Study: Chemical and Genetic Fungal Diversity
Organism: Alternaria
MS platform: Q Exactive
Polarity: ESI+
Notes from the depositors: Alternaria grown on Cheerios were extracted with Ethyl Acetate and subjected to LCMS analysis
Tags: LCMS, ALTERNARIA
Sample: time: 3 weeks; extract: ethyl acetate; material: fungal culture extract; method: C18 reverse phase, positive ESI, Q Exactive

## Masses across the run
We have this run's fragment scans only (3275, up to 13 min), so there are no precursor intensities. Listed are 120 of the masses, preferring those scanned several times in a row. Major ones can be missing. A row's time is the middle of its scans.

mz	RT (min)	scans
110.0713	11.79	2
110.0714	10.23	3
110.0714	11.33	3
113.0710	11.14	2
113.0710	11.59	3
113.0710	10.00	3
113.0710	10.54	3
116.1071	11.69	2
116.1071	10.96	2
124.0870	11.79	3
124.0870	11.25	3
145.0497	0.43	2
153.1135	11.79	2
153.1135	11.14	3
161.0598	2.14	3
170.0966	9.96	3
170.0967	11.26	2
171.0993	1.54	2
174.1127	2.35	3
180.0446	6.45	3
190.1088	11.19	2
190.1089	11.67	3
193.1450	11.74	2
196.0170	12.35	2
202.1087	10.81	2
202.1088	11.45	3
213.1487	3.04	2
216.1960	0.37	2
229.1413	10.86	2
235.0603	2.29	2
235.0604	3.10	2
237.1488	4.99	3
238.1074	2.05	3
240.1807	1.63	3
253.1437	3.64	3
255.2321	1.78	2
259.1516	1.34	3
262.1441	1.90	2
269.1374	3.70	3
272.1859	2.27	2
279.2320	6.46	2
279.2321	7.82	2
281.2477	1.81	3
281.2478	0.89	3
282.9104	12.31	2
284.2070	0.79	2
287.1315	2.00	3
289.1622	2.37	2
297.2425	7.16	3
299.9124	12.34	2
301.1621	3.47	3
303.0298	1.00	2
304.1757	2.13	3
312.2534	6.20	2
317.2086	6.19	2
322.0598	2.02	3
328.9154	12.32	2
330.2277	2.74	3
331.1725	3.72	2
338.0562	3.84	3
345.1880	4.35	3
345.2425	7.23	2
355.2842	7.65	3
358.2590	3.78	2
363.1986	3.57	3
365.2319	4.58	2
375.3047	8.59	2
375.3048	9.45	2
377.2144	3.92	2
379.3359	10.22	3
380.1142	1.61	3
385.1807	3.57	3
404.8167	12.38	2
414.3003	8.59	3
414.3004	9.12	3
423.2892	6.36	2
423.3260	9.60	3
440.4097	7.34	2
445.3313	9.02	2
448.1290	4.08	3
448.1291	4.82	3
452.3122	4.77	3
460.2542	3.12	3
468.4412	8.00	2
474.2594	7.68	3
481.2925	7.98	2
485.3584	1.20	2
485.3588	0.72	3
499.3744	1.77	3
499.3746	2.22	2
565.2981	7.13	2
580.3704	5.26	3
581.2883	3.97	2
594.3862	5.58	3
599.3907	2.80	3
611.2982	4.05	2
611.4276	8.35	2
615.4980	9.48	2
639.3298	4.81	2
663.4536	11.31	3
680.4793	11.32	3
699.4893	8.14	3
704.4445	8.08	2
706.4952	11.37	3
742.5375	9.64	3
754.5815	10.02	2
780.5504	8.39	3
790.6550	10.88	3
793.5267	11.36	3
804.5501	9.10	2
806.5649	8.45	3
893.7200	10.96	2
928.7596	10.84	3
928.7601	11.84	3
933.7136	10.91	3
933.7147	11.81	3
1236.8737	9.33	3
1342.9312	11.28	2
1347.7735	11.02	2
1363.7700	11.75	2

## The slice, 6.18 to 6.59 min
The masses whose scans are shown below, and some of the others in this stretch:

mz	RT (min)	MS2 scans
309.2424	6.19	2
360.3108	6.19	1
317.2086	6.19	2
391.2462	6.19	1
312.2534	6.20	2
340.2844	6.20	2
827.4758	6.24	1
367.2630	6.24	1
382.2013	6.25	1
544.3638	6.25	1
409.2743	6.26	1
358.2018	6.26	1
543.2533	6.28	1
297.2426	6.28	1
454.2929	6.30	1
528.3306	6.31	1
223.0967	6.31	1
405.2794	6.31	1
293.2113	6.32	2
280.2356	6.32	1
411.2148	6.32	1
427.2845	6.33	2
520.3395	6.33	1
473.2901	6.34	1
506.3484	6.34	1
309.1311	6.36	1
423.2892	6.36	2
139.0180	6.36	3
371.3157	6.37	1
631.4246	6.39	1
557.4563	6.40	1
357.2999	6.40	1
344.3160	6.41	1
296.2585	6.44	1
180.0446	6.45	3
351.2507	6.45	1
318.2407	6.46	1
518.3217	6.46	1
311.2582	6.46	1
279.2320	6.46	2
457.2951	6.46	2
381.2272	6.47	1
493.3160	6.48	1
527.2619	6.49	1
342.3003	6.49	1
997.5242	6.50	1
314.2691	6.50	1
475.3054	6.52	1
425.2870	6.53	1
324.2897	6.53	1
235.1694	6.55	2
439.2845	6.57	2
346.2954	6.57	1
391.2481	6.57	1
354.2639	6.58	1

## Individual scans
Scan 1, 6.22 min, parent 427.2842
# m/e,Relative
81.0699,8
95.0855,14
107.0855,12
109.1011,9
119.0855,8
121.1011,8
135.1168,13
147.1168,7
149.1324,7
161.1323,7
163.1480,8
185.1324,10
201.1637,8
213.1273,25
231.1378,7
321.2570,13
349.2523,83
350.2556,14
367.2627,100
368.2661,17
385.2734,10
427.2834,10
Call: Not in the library, but it fragments like 1-Naphthalenepentanoic acid, decahydro-5-(methoxycarbonyl)-beta,5,8a-trimethyl-2-methylene- (C=C1CCC2C(C)(C(=O)OC)CCCC2(C)C1CCC(C)CC(=O)O) offset by +76.0313 = +C6H4. Ion C27H39O4+, neutral C27H38O4. The scaffold is a hypothesis.
Peak assignments: 81.0699 C6H9+ | 95.0855 C7H11+ | 107.0855 C8H11+ | 109.1011 C8H13+ | 119.0855 C9H11+ | 121.1011 C9H13+ | 135.1168 C10H15+ | 147.1168 C11H15+ | 149.1324 C11H17+ | 161.1323 C12H17+ | 163.1480 C12H19+ | 185.1324 C14H17+ | 321.2570 C24H33+ | 349.2523 C25H33O+ (loss of C2H6O3) | 367.2627 C25H35O2+ (loss of C2H4O2) | 427.2834 C27H39O4+ (precursor)

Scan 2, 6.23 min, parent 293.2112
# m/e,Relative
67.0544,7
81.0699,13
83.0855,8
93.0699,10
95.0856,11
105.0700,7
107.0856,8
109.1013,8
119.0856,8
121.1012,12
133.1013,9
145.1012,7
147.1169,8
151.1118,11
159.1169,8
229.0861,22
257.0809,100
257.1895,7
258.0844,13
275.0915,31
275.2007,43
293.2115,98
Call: Ion formula C18H29O3+; adduct and structure open.

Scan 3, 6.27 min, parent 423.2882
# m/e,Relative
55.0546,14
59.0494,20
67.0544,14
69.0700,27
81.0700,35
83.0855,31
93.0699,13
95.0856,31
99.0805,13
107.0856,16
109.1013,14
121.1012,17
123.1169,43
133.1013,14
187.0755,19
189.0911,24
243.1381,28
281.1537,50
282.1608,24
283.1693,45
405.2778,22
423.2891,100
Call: Best ion formula, uncertain: C28H39O3+.
Peak assignments: 55.0546 C4H7+ | 59.0494 C3H7O+ | 67.0544 C5H7+ | 69.0700 C5H9+ | 81.0700 C6H9+ | 83.0855 C6H11+ | 93.0699 C7H9+ | 95.0856 C7H11+ | 99.0805 C6H11O+ | 107.0856 C8H11+ | 109.1013 C8H13+ | 121.1012 C9H13+ | 123.1169 C9H15+ | 133.1013 C10H13+ | 187.0755 C12H11O2+ | 189.0911 C12H13O2+ | 243.1381 C16H19O2+ | 281.1537 C19H21O2+ | 282.1608 C19H22O2+• | 283.1693 C19H23O2+ | 405.2778 C28H37O2+ (loss of H2O) | 423.2891 C28H39O3+ (precursor)

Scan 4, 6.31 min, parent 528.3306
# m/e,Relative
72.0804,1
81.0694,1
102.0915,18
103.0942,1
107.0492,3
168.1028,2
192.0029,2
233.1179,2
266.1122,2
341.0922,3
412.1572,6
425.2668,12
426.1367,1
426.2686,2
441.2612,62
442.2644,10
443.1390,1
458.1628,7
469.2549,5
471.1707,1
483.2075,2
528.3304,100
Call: Best ion formula, uncertain: C31H46NO6+. This scan alone may not settle the call.

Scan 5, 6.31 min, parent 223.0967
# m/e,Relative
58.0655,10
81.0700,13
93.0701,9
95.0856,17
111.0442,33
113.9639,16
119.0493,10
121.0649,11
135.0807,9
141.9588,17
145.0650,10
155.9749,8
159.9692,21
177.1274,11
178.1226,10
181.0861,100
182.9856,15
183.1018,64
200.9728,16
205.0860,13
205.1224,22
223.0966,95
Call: Ion C12H15O4+, likely [M+H]+ of C12H14O4; structure open.
Peak assignments: 81.0700 C6H9+ | 93.0701 C7H9+ | 95.0856 C7H11+ | 111.0442 C6H7O2+ | 119.0493 C8H7O+ | 121.0649 C8H9O+ | 135.0807 C9H11O+ (loss of C3H4O3) | 145.0650 C10H9O+ (loss of C2H6O3) | 181.0861 C10H13O3+ (loss of C2H2O) | 205.0860 C12H13O3+ (loss of H2O) | 223.0966 C12H15O4+ (precursor)

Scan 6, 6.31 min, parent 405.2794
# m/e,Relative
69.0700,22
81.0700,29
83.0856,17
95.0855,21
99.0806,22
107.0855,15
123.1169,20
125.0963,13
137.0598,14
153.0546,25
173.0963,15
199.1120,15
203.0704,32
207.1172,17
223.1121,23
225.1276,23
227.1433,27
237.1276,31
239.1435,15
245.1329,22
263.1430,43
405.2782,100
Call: Best ion formula, uncertain: C28H37O2+. This ion alone may not settle the call.
Peak assignments: 69.0700 C5H9+ | 81.0700 C6H9+ | 83.0856 C6H11+ | 95.0855 C7H11+ | 99.0806 C6H11O+ | 107.0855 C8H11+ | 123.1169 C9H15+ | 125.0963 C8H13O+ | 137.0598 C8H9O2+ | 173.0963 C12H13O+ | 199.1120 C14H15O+ | 207.1172 C16H15+ | 223.1121 C16H15O+ | 225.1276 C16H17O+ | 227.1433 C16H19O+ | 237.1276 C17H17O+ | 239.1435 C17H19O+ | 245.1329 C19H17+ | 263.1430 C19H19O+ | 405.2782 C28H37O2+ (precursor)

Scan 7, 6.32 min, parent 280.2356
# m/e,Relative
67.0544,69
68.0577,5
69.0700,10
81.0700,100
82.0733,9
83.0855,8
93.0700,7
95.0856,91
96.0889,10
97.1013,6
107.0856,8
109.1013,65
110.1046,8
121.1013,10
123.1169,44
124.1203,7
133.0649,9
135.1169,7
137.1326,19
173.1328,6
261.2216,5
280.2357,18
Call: Ion formula C18H31O2+; adduct and structure open. Likely class: Fatty Acyls. What was isolated is the M+1 isotope of that ion.

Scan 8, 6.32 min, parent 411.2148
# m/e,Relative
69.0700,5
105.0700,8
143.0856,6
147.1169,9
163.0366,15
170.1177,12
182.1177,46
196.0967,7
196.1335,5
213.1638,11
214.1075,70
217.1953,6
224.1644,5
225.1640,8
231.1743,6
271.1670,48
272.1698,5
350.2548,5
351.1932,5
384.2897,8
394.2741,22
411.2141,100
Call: Best ion formula, uncertain: C23H32NaO5+.

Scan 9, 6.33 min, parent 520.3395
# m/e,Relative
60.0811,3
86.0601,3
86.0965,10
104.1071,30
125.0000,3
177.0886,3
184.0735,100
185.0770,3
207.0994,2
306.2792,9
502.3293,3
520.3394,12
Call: LPC 18:2, C26H50NO7P, [M+H]+; lysophosphatidylcholine by its class-specific fragments.
Peak assignments: 86.0965 C5H12N+ | 104.1071 C5H14NO+ | 184.0735 C5H15NO4P+ | 306.2792 C20H36NO+ | 520.3394 C26H51NO7P+ (precursor)

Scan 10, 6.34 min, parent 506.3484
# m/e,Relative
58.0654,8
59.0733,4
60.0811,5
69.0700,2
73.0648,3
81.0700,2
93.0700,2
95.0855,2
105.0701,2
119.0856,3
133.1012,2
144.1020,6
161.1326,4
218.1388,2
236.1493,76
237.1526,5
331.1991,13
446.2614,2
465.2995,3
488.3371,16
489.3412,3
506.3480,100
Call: LDGTS 19:5, C29H47NO6, [M+H]+; lyso-DGTS or lyso-DGTA betaine lipid by its class-specific fragments.
Peak assignments: 58.0654 C3H8N+ | 144.1020 C7H14NO2+ | 161.1326 C12H17+ | 236.1493 C10H22NO5+ | 488.3371 C29H46NO5+ (loss of H2O) | 506.3480 C29H48NO6+ (precursor)

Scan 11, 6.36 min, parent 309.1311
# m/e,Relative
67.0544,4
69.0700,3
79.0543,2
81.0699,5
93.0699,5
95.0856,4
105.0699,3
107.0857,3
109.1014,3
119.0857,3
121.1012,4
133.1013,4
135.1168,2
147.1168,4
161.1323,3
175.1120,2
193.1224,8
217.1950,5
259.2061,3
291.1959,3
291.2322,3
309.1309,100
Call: Best ion formula, uncertain: C14H22NaO6+. This scan alone may not settle the call.
Peak assignments: 67.0544 C5H7+ | 69.0700 C5H9+ | 79.0543 C6H7+ | 81.0699 C6H9+ | 93.0699 C7H9+ | 95.0856 C7H11+ | 105.0699 C8H9+ | 107.0857 C8H11+ | 109.1014 C8H13+ | 119.0857 C9H11+ | 121.1012 C9H13+ | 133.1013 C10H13+ | 135.1168 C10H15+ | 147.1168 C11H15+ | 161.1323 C12H17+ | 175.1120 C12H15O+ | 193.1224 C12H17O2+ | 309.1309 C14H22NaO6+ (precursor)

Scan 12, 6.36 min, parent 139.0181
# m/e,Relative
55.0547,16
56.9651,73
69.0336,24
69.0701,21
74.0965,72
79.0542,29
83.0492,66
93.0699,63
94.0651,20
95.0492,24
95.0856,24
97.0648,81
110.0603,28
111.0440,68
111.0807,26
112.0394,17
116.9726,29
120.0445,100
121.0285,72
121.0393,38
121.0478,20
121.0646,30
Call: Likely calcium adduct ion: CaC4H7N2O+. This scan alone may not settle the call.

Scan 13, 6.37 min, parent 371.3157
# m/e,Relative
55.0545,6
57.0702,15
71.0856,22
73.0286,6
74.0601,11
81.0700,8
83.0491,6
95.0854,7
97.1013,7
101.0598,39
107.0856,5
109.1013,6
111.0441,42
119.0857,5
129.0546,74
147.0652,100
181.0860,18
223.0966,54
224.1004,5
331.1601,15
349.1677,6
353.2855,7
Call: [M+H]+ of C22H42O4, probably Di(2-ethylhexyl) adipate, CCCCC(CC)COC(=O)CCCCC(=O)OCC(CC)CCCC.
Peak assignments: 55.0545 C4H7+ | 57.0702 C4H9+ (piece *CCCC) | 71.0856 C5H11+ | 73.0286 C3H5O2+ | 81.0700 C6H9+ | 83.0491 C5H7O+ | 95.0854 C7H11+ | 97.1013 C7H13+ | 101.0598 C5H9O2+ | 107.0856 C8H11+ | 109.1013 C8H13+ | 111.0441 C6H7O2+ | 119.0857 C9H11+ | 129.0546 C6H9O3+ | 147.0652 C6H11O4+
Chance of each structure for C22H42O4 [M+H]+: Di(2-ethylhexyl) adipate, CCCCC(CC)COC(=O)CCCCC(=O)OCC(CC)CCCC: 84% | none of these: 16%

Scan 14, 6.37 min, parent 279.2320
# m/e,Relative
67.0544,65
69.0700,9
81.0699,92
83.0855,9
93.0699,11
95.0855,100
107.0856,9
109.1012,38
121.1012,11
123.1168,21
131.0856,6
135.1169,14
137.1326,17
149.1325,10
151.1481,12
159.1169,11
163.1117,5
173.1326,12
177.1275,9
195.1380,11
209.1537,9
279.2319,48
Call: Ion formula C18H31O2+; adduct and structure open. Likely class: Fatty Acyls.
Peak assignments: 67.0544 C5H7+ | 69.0700 C5H9+ | 81.0699 C6H9+ | 83.0855 C6H11+ | 93.0699 C7H9+ | 95.0855 C7H11+ | 107.0856 C8H11+ | 109.1012 C8H13+ | 121.1012 C9H13+ | 123.1168 C9H15+ | 131.0856 C10H11+ | 135.1169 C10H15+ | 137.1326 C10H17+ | 149.1325 C11H17+ | 151.1481 C11H19+ | 163.1117 C11H15O+ | 177.1275 C12H17O+ | 195.1380 C12H19O2+ (loss of C6H12) | 209.1537 C13H21O2+ (loss of C5H10) | 279.2319 C18H31O2+ (precursor)

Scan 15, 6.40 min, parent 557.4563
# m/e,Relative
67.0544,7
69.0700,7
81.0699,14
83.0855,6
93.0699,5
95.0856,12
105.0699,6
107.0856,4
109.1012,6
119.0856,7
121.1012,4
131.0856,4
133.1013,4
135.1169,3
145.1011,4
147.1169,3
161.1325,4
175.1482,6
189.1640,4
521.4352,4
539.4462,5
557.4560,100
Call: Ion formula C36H61O4+; adduct and structure open.
Peak assignments: 67.0544 C5H7+ | 69.0700 C5H9+ | 81.0699 C6H9+ | 83.0855 C6H11+ | 93.0699 C7H9+ | 95.0856 C7H11+ | 105.0699 C8H9+ | 107.0856 C8H11+ | 109.1012 C8H13+ | 119.0856 C9H11+ | 121.1012 C9H13+ | 131.0856 C10H11+ | 133.1013 C10H13+ | 135.1169 C10H15+ | 145.1011 C11H13+ | 147.1169 C11H15+ | 161.1325 C12H17+ | 175.1482 C13H19+ | 189.1640 C14H21+ | 521.4352 C36H57O2+ (loss of 2 H2O) | 539.4462 C36H59O3+ (loss of H2O) | 557.4560 C36H61O4+ (precursor)

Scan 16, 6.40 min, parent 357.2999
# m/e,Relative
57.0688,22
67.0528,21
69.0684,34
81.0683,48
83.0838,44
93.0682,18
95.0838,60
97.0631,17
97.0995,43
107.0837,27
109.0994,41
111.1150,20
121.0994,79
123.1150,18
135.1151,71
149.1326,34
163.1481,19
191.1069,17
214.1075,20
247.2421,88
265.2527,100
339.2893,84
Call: MG 18:1, C21H40O4, [M+H]+ (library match).
Peak assignments: 149.1326 C11H17+ | 163.1481 C12H19+ | 247.2421 C18H31+ | 265.2527 C18H33O+ (loss of C3H8O3) | 339.2893 C21H39O3+ (loss of H2O)

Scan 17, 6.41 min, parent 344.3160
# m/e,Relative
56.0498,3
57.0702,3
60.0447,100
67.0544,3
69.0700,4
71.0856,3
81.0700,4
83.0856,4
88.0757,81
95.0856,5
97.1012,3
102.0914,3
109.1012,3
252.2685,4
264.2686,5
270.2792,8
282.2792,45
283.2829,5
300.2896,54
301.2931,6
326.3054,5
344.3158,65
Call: Ion C20H42NO3+, likely [M+H]+ of C20H41NO3; structure open.
Peak assignments: 60.0447 C2H6NO+ | 81.0700 C6H9+ | 88.0757 C4H10NO+ | 95.0856 C7H11+ | 252.2685 C17H34N+ (loss of C3H8O3) | 264.2686 C18H34N+ | 270.2792 C17H36NO+ (loss of C3H6O2) | 282.2792 C18H36NO+ (loss of C2H6O2) | 300.2896 C18H38NO2+ (loss of C2H4O) | 326.3054 C20H40NO2+ (loss of H2O) | 344.3158 C20H42NO3+ (precursor)
Chance of each structure for C20H41NO3 [M+H]+: 4-(hydroxymethyl)-2-methyl-6-tetradecyl-1,3-oxazinan-5-ol, CCCCCCCCCCCCCCC1OC(C)NC(CO)C1O: 39% | none of these: 61%

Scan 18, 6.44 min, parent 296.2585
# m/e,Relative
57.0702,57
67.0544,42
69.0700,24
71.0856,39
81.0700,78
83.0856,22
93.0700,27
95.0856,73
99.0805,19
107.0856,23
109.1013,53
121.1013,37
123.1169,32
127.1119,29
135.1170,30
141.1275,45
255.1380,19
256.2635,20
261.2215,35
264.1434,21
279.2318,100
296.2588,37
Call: Ion formula C18H34NO2+; adduct and structure open.
Peak assignments: 57.0702 C4H9+ | 67.0544 C5H7+ | 69.0700 C5H9+ | 71.0856 C5H11+ | 81.0700 C6H9+ | 83.0856 C6H11+ | 93.0700 C7H9+ | 95.0856 C7H11+ | 99.0805 C6H11O+ | 107.0856 C8H11+ | 109.1013 C8H13+ | 121.1013 C9H13+ | 123.1169 C9H15+ | 127.1119 C8H15O+ | 135.1170 C10H15+ | 141.1275 C9H17O+ | 261.2215 C18H29O+ (loss of H2O + NH3) | 279.2318 C18H31O2+ (loss of NH3) | 296.2588 C18H34NO2+ (precursor)

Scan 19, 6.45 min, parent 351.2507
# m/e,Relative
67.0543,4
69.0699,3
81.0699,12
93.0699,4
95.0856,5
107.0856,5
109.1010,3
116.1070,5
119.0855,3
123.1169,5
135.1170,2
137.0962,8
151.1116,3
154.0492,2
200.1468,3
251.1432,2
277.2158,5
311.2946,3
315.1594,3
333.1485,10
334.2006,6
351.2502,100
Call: Small ions: 151.1116 C10H15O+, 137.0962 C9H13O+, 135.1170 C10H15+, 123.1169 C9H15+, 119.0855 C9H11+, 116.1070 C6H14NO+, 109.1010 C8H13+, 107.0856 C8H11+, 95.0856 C7H11+, 93.0699 C7H9+, 81.0699 C6H9+, 69.0699 C5H9+, 67.0543 C5H7+.

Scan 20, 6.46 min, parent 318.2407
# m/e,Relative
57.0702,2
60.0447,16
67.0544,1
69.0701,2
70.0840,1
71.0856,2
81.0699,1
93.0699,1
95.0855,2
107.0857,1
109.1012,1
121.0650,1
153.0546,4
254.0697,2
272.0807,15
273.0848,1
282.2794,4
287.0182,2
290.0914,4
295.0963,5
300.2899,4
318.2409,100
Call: Ion formula C18H33NNaO2+; adduct and structure open. This ion alone may not settle the call.

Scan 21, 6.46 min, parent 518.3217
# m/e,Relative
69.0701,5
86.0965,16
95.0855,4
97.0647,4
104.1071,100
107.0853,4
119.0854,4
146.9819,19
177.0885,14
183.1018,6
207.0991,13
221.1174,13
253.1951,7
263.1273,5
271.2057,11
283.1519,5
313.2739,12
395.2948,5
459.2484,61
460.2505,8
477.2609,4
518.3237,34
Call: Tentative: LPC 16:0 (C24H50NO7P, [M+Na]+).
Peak assignments: 69.0701 C5H9+ | 86.0965 C5H12N+ | 95.0855 C7H11+ | 104.1071 C5H14NO+ | 107.0853 C8H11+ | 119.0854 C9H11+ | 146.9819 C2H5NaO4P+ | 313.2739 C19H37O3+ | 459.2484 C21H41NaO7P+ (loss of C3H9N) | 518.3237 C24H50NNaO7P+ (precursor)

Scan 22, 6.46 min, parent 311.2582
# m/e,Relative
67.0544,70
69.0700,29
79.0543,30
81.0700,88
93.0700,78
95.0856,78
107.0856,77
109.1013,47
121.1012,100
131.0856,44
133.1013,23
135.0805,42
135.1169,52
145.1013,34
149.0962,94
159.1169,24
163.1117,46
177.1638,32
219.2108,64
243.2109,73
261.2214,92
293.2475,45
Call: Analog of Protolichesterinic acid (C=C1C(=O)OC(CCCCCCCCCCCCC)C1C(=O)O); mass difference -13.9793, +H2 -O. Likely C19H34O3, observed as [M+H]+. Likely change: a carbonyl reduced to CH2. Treat the relationship as a lead only.
Peak assignments: 67.0544 C5H7+ | 69.0700 C5H9+ | 79.0543 C6H7+ | 81.0700 C6H9+ | 93.0700 C7H9+ | 95.0856 C7H11+ | 107.0856 C8H11+ | 109.1013 C8H13+ | 121.1012 C9H13+ | 131.0856 C10H11+ | 133.1013 C10H13+ | 135.0805 C9H11O+ | 135.1169 C10H15+ | 145.1013 C11H13+ | 149.0962 C10H13O+ | 159.1169 C12H15+ | 163.1117 C11H15O+ | 243.2109 C18H27+ | 261.2214 C18H29O+ | 293.2475 C19H33O2+ (loss of H2O)

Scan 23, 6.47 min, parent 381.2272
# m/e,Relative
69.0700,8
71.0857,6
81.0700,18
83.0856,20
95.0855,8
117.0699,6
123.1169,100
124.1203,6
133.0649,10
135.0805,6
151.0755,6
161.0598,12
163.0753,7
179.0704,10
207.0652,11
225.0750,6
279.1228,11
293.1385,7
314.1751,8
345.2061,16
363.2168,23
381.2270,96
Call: Best ion formula, uncertain: C21H33O6+.
Peak assignments: 69.0700 C5H9+ | 71.0857 C5H11+ | 81.0700 C6H9+ | 83.0856 C6H11+ | 95.0855 C7H11+ | 117.0699 C9H9+ | 123.1169 C9H15+ | 133.0649 C9H9O+ | 135.0805 C9H11O+ | 151.0755 C9H11O2+ | 161.0598 C10H9O2+ | 163.0753 C10H11O2+ | 179.0704 C10H11O3+ | 207.0652 C11H11O4+ | 225.0750 C11H13O5+ | 279.1228 C15H19O5+ | 293.1385 C16H21O5+ (loss of C5H12O) | 345.2061 C21H29O4+ (loss of 2 H2O) | 363.2168 C21H31O5+ (loss of H2O) | 381.2270 C21H33O6+ (precursor)

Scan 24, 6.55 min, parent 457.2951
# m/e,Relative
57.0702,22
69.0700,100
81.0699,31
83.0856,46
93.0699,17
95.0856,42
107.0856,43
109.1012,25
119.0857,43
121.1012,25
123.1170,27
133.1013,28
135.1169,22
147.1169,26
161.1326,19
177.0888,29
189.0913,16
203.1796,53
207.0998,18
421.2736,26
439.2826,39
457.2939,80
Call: Ion formula C28H41O5+; adduct and structure open.
Peak assignments: 57.0702 C4H9+ | 69.0700 C5H9+ | 81.0699 C6H9+ | 83.0856 C6H11+ | 93.0699 C7H9+ | 95.0856 C7H11+ | 107.0856 C8H11+ | 109.1012 C8H13+ | 119.0857 C9H11+ | 121.1012 C9H13+ | 123.1170 C9H15+ | 133.1013 C10H13+ | 135.1169 C10H15+ | 147.1169 C11H15+ | 161.1326 C12H17+ | 189.0913 C12H13O2+ | 203.1796 C15H23+ | 421.2736 C28H37O3+ (loss of 2 H2O) | 457.2939 C28H41O5+ (precursor)

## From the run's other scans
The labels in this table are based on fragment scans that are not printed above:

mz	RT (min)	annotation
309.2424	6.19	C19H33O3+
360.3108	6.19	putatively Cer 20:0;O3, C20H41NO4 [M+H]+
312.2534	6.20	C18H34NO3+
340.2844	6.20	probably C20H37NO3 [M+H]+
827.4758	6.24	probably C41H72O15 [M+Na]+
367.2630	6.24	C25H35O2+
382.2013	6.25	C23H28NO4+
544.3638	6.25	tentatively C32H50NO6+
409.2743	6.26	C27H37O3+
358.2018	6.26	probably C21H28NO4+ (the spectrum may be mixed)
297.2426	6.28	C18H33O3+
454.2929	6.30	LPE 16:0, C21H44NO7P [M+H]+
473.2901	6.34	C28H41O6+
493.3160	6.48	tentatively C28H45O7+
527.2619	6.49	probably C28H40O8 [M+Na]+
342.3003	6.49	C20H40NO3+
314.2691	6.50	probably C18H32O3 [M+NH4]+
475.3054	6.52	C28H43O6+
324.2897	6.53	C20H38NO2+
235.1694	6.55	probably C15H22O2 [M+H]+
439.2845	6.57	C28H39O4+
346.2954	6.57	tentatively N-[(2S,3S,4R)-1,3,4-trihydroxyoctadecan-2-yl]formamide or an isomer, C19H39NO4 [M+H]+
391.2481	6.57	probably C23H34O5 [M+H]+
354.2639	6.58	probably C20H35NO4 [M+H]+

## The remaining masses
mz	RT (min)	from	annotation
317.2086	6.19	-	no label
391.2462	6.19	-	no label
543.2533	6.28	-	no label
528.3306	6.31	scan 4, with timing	tentatively C31H46NO6+, though it may just be [M+Na]+ of the molecule that gives 506.3484 (LDGTS 19:5)
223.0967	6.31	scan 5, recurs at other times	probably C12H14O4 [M+H]+ (perhaps background, or a peak's tail)
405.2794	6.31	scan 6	tentatively C28H37O2+
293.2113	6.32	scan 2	probably C18H29O3+
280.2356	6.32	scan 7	perhaps an isotope peak of C18H31O2+
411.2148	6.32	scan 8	tentatively C23H32NaO5+
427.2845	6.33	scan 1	C27H39O4+
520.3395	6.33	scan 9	LPC 18:2, C26H50NO7P [M+H]+
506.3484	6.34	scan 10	LDGTS 19:5, C29H47NO6 [M+H]+
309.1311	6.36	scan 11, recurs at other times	tentatively C14H22NaO6+ (perhaps background, or a peak's tail)
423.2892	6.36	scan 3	tentatively C28H39O3+
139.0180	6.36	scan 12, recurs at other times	probably a calcium adduct ion (perhaps background, or a peak's tail)
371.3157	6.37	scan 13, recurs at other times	likely Di(2-ethylhexyl) adipate, C22H42O4 [M+H]+, usually a lab contaminant (perhaps background, or a peak's tail)
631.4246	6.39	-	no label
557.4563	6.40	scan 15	C36H61O4+
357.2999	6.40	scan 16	putatively MG 18:1, C21H40O4 [M+H]+
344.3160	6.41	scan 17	probably C20H41NO3 [M+H]+
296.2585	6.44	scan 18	C18H34NO2+
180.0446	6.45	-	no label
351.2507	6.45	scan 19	no label
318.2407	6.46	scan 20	probably C18H33NNaO2+
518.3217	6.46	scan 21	tentatively LPC 16:0 or an isomer, C24H50NO7P [M+Na]+
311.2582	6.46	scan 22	probably C19H34O3 [M+H]+
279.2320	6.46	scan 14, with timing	probably [M+H-H2O]+ of the molecule that gives 314.2691 (C18H32O3)
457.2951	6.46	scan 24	C28H41O5+
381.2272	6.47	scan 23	tentatively C21H33O6+
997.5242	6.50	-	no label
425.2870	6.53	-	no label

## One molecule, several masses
- At 6.50 min, 2 masses probably come from one molecule, C18H32O3: 314.2691 [M+NH4]+ and 279.2320 [M+H-H2O]+.